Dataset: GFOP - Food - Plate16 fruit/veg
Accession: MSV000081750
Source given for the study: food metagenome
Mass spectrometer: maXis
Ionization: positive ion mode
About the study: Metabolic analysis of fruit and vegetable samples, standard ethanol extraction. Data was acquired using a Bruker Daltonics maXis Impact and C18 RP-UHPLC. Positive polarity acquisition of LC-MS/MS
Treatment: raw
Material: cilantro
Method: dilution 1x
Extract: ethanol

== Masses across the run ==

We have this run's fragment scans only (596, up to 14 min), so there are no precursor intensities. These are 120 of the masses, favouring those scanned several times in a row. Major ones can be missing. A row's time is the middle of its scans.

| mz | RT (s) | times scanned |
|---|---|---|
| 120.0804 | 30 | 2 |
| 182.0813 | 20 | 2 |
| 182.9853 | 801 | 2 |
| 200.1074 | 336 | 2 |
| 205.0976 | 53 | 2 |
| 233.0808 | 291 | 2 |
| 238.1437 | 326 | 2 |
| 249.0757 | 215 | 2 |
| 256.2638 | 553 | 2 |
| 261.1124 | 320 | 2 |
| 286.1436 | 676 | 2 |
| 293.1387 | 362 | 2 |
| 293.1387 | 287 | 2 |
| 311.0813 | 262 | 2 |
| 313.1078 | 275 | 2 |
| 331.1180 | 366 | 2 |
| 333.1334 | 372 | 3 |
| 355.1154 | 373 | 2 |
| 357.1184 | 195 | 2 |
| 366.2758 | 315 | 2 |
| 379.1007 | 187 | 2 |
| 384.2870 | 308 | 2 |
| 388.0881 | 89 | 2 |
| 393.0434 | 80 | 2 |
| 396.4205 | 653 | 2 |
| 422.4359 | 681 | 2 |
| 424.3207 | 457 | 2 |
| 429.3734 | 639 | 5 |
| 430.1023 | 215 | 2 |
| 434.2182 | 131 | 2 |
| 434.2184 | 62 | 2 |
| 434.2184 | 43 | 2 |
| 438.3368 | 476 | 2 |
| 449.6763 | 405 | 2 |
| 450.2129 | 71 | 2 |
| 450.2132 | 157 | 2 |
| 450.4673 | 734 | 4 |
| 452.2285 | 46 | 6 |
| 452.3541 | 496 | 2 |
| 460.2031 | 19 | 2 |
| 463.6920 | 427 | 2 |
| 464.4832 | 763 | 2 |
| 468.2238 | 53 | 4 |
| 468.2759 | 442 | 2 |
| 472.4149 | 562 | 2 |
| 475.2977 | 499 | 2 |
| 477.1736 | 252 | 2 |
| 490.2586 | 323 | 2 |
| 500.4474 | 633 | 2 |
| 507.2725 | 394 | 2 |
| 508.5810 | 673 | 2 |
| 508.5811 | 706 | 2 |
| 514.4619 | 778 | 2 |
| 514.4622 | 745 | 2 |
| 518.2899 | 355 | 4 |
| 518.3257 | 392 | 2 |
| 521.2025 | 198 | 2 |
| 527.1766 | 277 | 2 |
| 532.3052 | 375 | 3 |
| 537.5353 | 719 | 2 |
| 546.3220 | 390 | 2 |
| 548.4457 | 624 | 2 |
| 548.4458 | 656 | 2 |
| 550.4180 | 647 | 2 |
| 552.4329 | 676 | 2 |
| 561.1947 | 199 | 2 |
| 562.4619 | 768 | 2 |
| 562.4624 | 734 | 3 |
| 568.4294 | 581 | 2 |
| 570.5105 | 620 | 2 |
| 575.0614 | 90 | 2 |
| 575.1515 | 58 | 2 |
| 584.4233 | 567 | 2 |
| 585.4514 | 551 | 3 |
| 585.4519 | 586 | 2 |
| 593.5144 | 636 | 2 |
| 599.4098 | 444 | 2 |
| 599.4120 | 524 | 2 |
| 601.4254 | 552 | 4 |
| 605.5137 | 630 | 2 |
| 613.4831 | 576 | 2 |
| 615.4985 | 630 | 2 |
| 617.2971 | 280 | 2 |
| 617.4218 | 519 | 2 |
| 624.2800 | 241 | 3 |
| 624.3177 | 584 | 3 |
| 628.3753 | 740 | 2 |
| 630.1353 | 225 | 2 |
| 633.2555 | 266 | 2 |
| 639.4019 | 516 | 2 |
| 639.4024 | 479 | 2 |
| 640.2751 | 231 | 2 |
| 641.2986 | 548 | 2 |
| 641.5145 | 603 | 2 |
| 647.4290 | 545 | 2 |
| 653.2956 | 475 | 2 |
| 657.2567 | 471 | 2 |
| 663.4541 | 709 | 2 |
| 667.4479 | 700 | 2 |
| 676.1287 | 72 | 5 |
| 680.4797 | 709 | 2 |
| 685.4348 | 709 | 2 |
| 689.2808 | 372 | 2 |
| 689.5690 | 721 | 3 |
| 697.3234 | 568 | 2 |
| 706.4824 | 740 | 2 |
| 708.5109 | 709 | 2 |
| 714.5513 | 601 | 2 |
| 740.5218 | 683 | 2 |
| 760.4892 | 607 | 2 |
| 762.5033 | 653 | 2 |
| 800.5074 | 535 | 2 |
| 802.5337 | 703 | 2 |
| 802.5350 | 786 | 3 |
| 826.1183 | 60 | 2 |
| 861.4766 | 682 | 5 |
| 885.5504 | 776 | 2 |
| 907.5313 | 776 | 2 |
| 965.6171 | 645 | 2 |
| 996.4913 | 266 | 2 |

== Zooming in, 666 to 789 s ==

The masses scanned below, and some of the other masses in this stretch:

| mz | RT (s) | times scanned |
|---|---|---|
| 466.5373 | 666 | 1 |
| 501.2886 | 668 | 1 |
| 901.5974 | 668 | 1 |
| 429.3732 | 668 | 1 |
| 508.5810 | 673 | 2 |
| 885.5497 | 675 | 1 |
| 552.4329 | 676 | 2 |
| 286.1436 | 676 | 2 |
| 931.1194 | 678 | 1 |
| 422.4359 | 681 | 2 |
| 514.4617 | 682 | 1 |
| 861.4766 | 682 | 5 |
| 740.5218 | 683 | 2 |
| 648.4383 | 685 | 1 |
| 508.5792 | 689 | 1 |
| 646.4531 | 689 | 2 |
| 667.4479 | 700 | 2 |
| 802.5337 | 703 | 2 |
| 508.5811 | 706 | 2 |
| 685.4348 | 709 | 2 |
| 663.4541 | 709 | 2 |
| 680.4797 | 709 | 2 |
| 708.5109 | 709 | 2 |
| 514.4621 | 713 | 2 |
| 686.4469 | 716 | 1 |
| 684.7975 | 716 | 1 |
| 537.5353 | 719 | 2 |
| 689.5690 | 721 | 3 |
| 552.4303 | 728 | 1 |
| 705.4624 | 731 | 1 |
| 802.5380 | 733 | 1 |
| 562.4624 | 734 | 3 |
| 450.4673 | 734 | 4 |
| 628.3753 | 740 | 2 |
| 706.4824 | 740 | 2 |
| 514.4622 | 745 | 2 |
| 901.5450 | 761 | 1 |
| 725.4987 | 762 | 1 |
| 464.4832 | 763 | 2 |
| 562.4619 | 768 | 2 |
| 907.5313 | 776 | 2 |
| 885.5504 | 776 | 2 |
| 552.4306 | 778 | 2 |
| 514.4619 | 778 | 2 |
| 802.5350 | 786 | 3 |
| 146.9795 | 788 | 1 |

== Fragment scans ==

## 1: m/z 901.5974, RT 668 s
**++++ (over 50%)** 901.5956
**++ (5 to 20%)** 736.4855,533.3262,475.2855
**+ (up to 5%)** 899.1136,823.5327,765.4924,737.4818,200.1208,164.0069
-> Unassigned.

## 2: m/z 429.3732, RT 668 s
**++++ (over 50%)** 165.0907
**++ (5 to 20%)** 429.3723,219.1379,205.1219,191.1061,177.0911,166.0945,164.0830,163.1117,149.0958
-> Ion C29H49O2+, likely [M+H]+ of C29H48O2; structure open.
Annotated peaks: 149.0958: C10H13O+; 163.1117: C11H15O+; 164.0830: C10H12O2+•; 165.0907: C10H13O2+; 177.0911: C11H13O2+; 191.1061: C12H15O2+; 205.1219: C13H17O2+; 219.1379: C14H19O2+; 429.3723: precursor

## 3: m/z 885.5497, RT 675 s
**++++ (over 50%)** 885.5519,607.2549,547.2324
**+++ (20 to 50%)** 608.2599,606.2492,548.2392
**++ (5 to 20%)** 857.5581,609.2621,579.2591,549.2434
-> Ion C55H73N4O6+, likely [M+H]+ of C55H72N4O6; structure open.
Annotated peaks: 547.2324: C33H31N4O4+; 579.2591: C34H35N4O5+; 607.2549: C35H35N4O6+; 857.5581: C54H73N4O5+ (CO lost); 885.5519: precursor

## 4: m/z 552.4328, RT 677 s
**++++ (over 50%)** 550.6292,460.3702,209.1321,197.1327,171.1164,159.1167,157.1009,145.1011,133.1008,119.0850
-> Low-mass fragments fit 171.1164 C13H15+, 159.1167 C12H15+, 157.1009 C12H13+, 145.1011 C11H13+, 133.1008 C10H13+, 119.0850 C9H11+.

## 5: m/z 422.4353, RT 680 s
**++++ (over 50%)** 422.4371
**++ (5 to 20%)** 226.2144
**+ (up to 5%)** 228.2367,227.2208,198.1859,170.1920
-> Composition C28H56NO+; not identified further. This scan alone may not settle the call.

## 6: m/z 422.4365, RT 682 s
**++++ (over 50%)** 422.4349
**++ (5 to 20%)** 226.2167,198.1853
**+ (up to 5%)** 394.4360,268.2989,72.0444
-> Composition C28H56NO+; not identified further.
Annotated peaks: 72.0444: C3H6NO+; 198.1853: C12H24NO+; 226.2167: C14H28NO+ (C14H28 lost); 268.2989: C18H38N+ (C10H18O lost); 422.4349: precursor

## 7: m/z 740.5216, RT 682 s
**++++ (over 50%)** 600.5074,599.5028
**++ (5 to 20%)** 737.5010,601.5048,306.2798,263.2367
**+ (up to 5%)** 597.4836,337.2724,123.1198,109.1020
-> Lipid: PE 36:4 (C41H74NO8P, [M+H]+). Sum composition; the individual chains are not resolved.
Annotated peaks: 263.2367: C18H31O+; 306.2798: C20H36NO+; 337.2724: C21H37O3+; 599.5028: C39H67O4+ (C2H8NO4P lost); 600.5074: C35H71NO4P+ (C6H4O4 lost)

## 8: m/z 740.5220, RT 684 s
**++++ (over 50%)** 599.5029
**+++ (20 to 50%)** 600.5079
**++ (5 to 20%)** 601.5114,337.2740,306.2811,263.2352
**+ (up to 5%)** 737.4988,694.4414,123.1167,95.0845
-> PE 36:4, C41H74NO8P, [M+H]+; phosphatidylethanolamine by its class-specific fragments.
Annotated peaks: 263.2352: C18H31O+; 337.2740: C21H37O3+; 599.5029: C39H67O4+ (C2H8NO4P lost)

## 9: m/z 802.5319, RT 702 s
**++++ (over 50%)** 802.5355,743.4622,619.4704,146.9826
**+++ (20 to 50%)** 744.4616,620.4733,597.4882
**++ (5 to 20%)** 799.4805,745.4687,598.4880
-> [M+Na]+ of PC 36:5, C44H78NO8P.
Annotated peaks: 597.4882: C39H65O4+; 620.4733: C35H68NNaO4P+ (C9H10O4 lost); 743.4622: C41H69NaO8P+ (C3H9N lost); 802.5355: precursor

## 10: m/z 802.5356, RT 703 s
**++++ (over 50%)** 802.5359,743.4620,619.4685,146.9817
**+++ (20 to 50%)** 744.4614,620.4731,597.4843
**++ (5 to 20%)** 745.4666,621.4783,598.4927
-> [M+Na]+ of PC 36:5, C44H78NO8P.
Annotated peaks: 146.9817: C2H5NaO4P+; 743.4620: C41H69NaO8P+ (C3H9N lost); 802.5359: precursor

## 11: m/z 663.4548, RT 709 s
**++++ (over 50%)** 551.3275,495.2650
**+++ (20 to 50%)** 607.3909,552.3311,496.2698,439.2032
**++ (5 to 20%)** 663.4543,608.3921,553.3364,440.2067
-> Level 2: Tris(2,4-di-tert-butylphenyl)phosphate | C42H63O4P | [M+H]+ | CC(C)(C)c1ccc(OP(=O)(Oc2ccc(C(C)(C)C)cc2C(C)(C)C)Oc2ccc(C(C)(C)C)cc2C(C)(C)C)c(C(C)(C)C)c1.
Annotated peaks: 439.2032: C26H32O4P+; 495.2650: C30H40O4P+ (C12H24 lost); 551.3275: C34H48O4P+ (C8H16 lost); 607.3909: C38H56O4P+ (C4H8 lost); 663.4543: precursor

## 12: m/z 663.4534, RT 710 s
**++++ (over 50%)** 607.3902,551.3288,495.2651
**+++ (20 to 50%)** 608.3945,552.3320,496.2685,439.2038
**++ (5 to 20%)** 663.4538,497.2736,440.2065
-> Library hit: Tris(2,4-di-tert-butylphenyl)phosphate; C42H63O4P; [M+H]+; CC(C)(C)c1ccc(OP(=O)(Oc2ccc(C(C)(C)C)cc2C(C)(C)C)Oc2ccc(C(C)(C)C)cc2C(C)(C)C)c(C(C)(C)C)c1.
Annotated peaks: 439.2038: C26H32O4P+; 495.2651: C30H40O4P+ (C12H24 lost); 551.3288: C34H48O4P+ (C8H16 lost); 607.3902: C38H56O4P+ (C4H8 lost); 663.4538: precursor

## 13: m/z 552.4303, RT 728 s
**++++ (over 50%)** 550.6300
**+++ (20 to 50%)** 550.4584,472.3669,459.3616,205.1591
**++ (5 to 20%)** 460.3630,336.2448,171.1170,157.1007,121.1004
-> Low-mass fragments fit 171.1170 C13H15+, 157.1007 C12H13+, 121.1004 C9H13+.

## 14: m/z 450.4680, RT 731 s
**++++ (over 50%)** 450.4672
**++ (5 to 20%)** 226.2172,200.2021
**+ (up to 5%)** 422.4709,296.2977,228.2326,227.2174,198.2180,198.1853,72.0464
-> Tentative composition C30H60NO+.

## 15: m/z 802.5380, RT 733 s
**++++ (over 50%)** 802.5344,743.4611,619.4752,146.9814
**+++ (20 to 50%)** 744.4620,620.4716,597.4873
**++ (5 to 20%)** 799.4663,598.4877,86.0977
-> Composition C44H78NNaO8P+; not identified further. Class: Glycerophospholipids.
Annotated peaks: 146.9814: C2H5NaO4P+; 597.4873: C39H65O4+; 743.4611: C41H69NaO8P+ (C3H9N lost); 802.5344: precursor

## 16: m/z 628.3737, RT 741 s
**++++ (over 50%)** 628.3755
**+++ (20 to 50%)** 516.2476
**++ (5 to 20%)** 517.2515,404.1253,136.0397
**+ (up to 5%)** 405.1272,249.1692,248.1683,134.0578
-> Level 2: Bemotrizinol | C38H49N3O5 | [M+H]+ | CCCCC(CC)COc1ccc(-c2nc(-c3ccc(OC)cc3)nc(-c3ccc(OCC(CC)CCCC)cc3O)n2)c(O)c1.
Annotated peaks: 136.0397: C7H6NO2+; 516.2476: C30H34N3O5+ (C8H16 lost); 628.3755: precursor

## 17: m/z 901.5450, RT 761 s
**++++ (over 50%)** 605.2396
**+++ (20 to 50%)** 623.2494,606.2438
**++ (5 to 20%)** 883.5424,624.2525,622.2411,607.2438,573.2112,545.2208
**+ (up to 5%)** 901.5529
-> [M+H]+ of C55H72N4O7; a weak lead is C=Cc1c(C)c2cc3nc(c4c5[nH]c(cc6nc(cc1[nH]2)C(C=O)=C6CC)c(C)c5C(=O)C4(O)C(=O)OC)C(CCC(=O)OCC=C(C)CCCC(C)CCCC(C)CCCC(C)C)C3C or something close to it.
Annotated peaks: 545.2208: C35H31NO5+•; 573.2112: C34H29N4O5+; 605.2396: C35H33N4O6+; 623.2494: C35H35N4O7+; 901.5529: precursor

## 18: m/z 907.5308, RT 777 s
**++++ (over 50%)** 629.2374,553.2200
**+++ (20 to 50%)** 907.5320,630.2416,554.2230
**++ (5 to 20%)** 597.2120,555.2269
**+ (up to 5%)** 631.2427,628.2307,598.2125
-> Tentative composition C55H72N4NaO6+.
Candidates for C55H72N4O6 [M+Na]+, with the chance of each: Pheophytin-b, C=Cc1c(C)c2cc3nc(c4c5[nH]c(cc6nc(cc1[nH]2)C(C=O)=C6CC)c(C)c5C(=O)C4C(=O)OC)C(CCC(=O)OCC=C(C)CCCC(C)CCCC(C)CCCC(C)C)C3C: 13%; something else: 87%
Annotated peaks: 597.2120: C34H30N4NaO5+; 907.5320: precursor

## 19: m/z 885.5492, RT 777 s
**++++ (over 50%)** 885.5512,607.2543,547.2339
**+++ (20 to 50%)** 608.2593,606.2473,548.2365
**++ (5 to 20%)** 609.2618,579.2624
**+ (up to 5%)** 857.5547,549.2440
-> Ion C55H73N4O6+, likely [M+H]+ of C55H72N4O6; structure open.
Annotated peaks: 547.2339: C33H31N4O4+; 606.2473: C35H34N4O6+•; 607.2543: C35H35N4O6+; 885.5512: precursor

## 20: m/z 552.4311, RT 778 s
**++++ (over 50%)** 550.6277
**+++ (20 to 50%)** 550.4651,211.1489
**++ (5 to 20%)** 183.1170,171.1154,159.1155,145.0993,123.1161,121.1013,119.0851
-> Low-mass fragments fit 123.1161 C9H15+, 121.1013 C9H13+, 119.0851 C9H11+.

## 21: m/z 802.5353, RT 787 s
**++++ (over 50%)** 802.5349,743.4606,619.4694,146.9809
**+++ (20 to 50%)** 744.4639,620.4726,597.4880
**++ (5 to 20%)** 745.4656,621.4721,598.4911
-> [M+Na]+ of PC 36:5, C44H78NO8P.
Annotated peaks: 146.9809: C2H5NaO4P+; 597.4880: C39H65O4+; 743.4606: C41H69NaO8P+ (C3H9N lost); 802.5349: precursor

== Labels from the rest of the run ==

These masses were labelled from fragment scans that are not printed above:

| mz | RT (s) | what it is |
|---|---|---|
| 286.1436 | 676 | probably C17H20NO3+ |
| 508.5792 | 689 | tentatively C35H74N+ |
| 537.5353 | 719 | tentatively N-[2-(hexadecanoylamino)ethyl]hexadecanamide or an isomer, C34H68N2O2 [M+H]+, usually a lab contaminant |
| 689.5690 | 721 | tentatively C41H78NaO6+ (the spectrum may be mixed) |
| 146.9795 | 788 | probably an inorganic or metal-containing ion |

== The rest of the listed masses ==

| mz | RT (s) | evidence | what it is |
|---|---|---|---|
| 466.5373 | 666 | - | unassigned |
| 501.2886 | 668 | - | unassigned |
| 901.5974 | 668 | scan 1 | unassigned |
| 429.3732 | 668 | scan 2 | probably C29H48O2 [M+H]+ |
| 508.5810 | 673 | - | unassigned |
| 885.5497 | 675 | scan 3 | probably C55H72N4O6 [M+H]+ |
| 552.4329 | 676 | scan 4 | unassigned |
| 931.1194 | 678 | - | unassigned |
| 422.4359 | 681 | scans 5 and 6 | probably C28H56NO+ |
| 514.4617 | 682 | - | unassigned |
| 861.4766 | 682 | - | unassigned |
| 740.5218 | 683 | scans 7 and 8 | PE 36:4, C41H74NO8P [M+H]+ |
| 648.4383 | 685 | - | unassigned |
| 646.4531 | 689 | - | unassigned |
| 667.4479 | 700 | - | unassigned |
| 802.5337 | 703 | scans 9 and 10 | PC 36:5, C44H78NO8P [M+Na]+ |
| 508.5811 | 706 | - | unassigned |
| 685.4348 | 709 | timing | probably [M+Na]+ of the molecule that gives 663.4541 (putatively Tris(2,4-di-tert-butylphenyl)phosphate), usually a lab contaminant |
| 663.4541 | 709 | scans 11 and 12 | putatively Tris(2,4-di-tert-butylphenyl)phosphate, C42H63O4P [M+H]+, usually a lab contaminant |
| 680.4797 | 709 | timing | probably [M+NH4]+ of the molecule that gives 663.4541 (putatively Tris(2,4-di-tert-butylphenyl)phosphate), usually a lab contaminant |
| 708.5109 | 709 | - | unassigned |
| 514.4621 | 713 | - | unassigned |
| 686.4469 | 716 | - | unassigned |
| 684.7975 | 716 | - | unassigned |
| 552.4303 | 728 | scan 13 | unassigned |
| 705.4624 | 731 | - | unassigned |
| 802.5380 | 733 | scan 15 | C44H78NNaO8P+ |
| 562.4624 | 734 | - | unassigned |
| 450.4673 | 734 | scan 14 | tentatively C30H60NO+ |
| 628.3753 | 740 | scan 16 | putatively Bemotrizinol, C38H49N3O5 [M+H]+, usually a lab contaminant |
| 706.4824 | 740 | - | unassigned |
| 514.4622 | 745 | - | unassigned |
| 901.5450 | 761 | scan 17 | tentatively C=Cc1c(C)c2cc3nc(c4c5[nH]c(cc6nc(cc1[nH]2)C(C=O)=C6CC)c(C)c5C(=O)C4(O)C(=O)OC)C(CCC(=O)OCC=C(C)CCCC(C)CCCC(C)CCCC(C)C)C3C or an isomer, C55H72N4O7 [M+H]+ |
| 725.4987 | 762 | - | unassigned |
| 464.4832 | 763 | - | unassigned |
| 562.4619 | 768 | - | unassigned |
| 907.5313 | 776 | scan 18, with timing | probably [M+Na]+ of the molecule that gives 885.5504 (C55H72N4O6) |
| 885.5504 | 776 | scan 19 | probably C55H72N4O6 [M+H]+ |
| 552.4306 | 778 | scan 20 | unassigned |
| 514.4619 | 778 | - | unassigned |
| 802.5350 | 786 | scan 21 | PC 36:5, C44H78NO8P [M+Na]+ |

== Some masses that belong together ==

- At 709 s, 3 masses probably come from one molecule, putatively Tris(2,4-di-tert-butylphenyl)phosphate (C42H63O4P), usually a lab contaminant: 663.4541 [M+H]+, 685.4348 [M+Na]+ and 680.4797 [M+NH4]+.
- At 776 s, 2 masses probably come from one molecule, C55H72N4O6: 885.5504 [M+H]+ and 907.5313 [M+Na]+.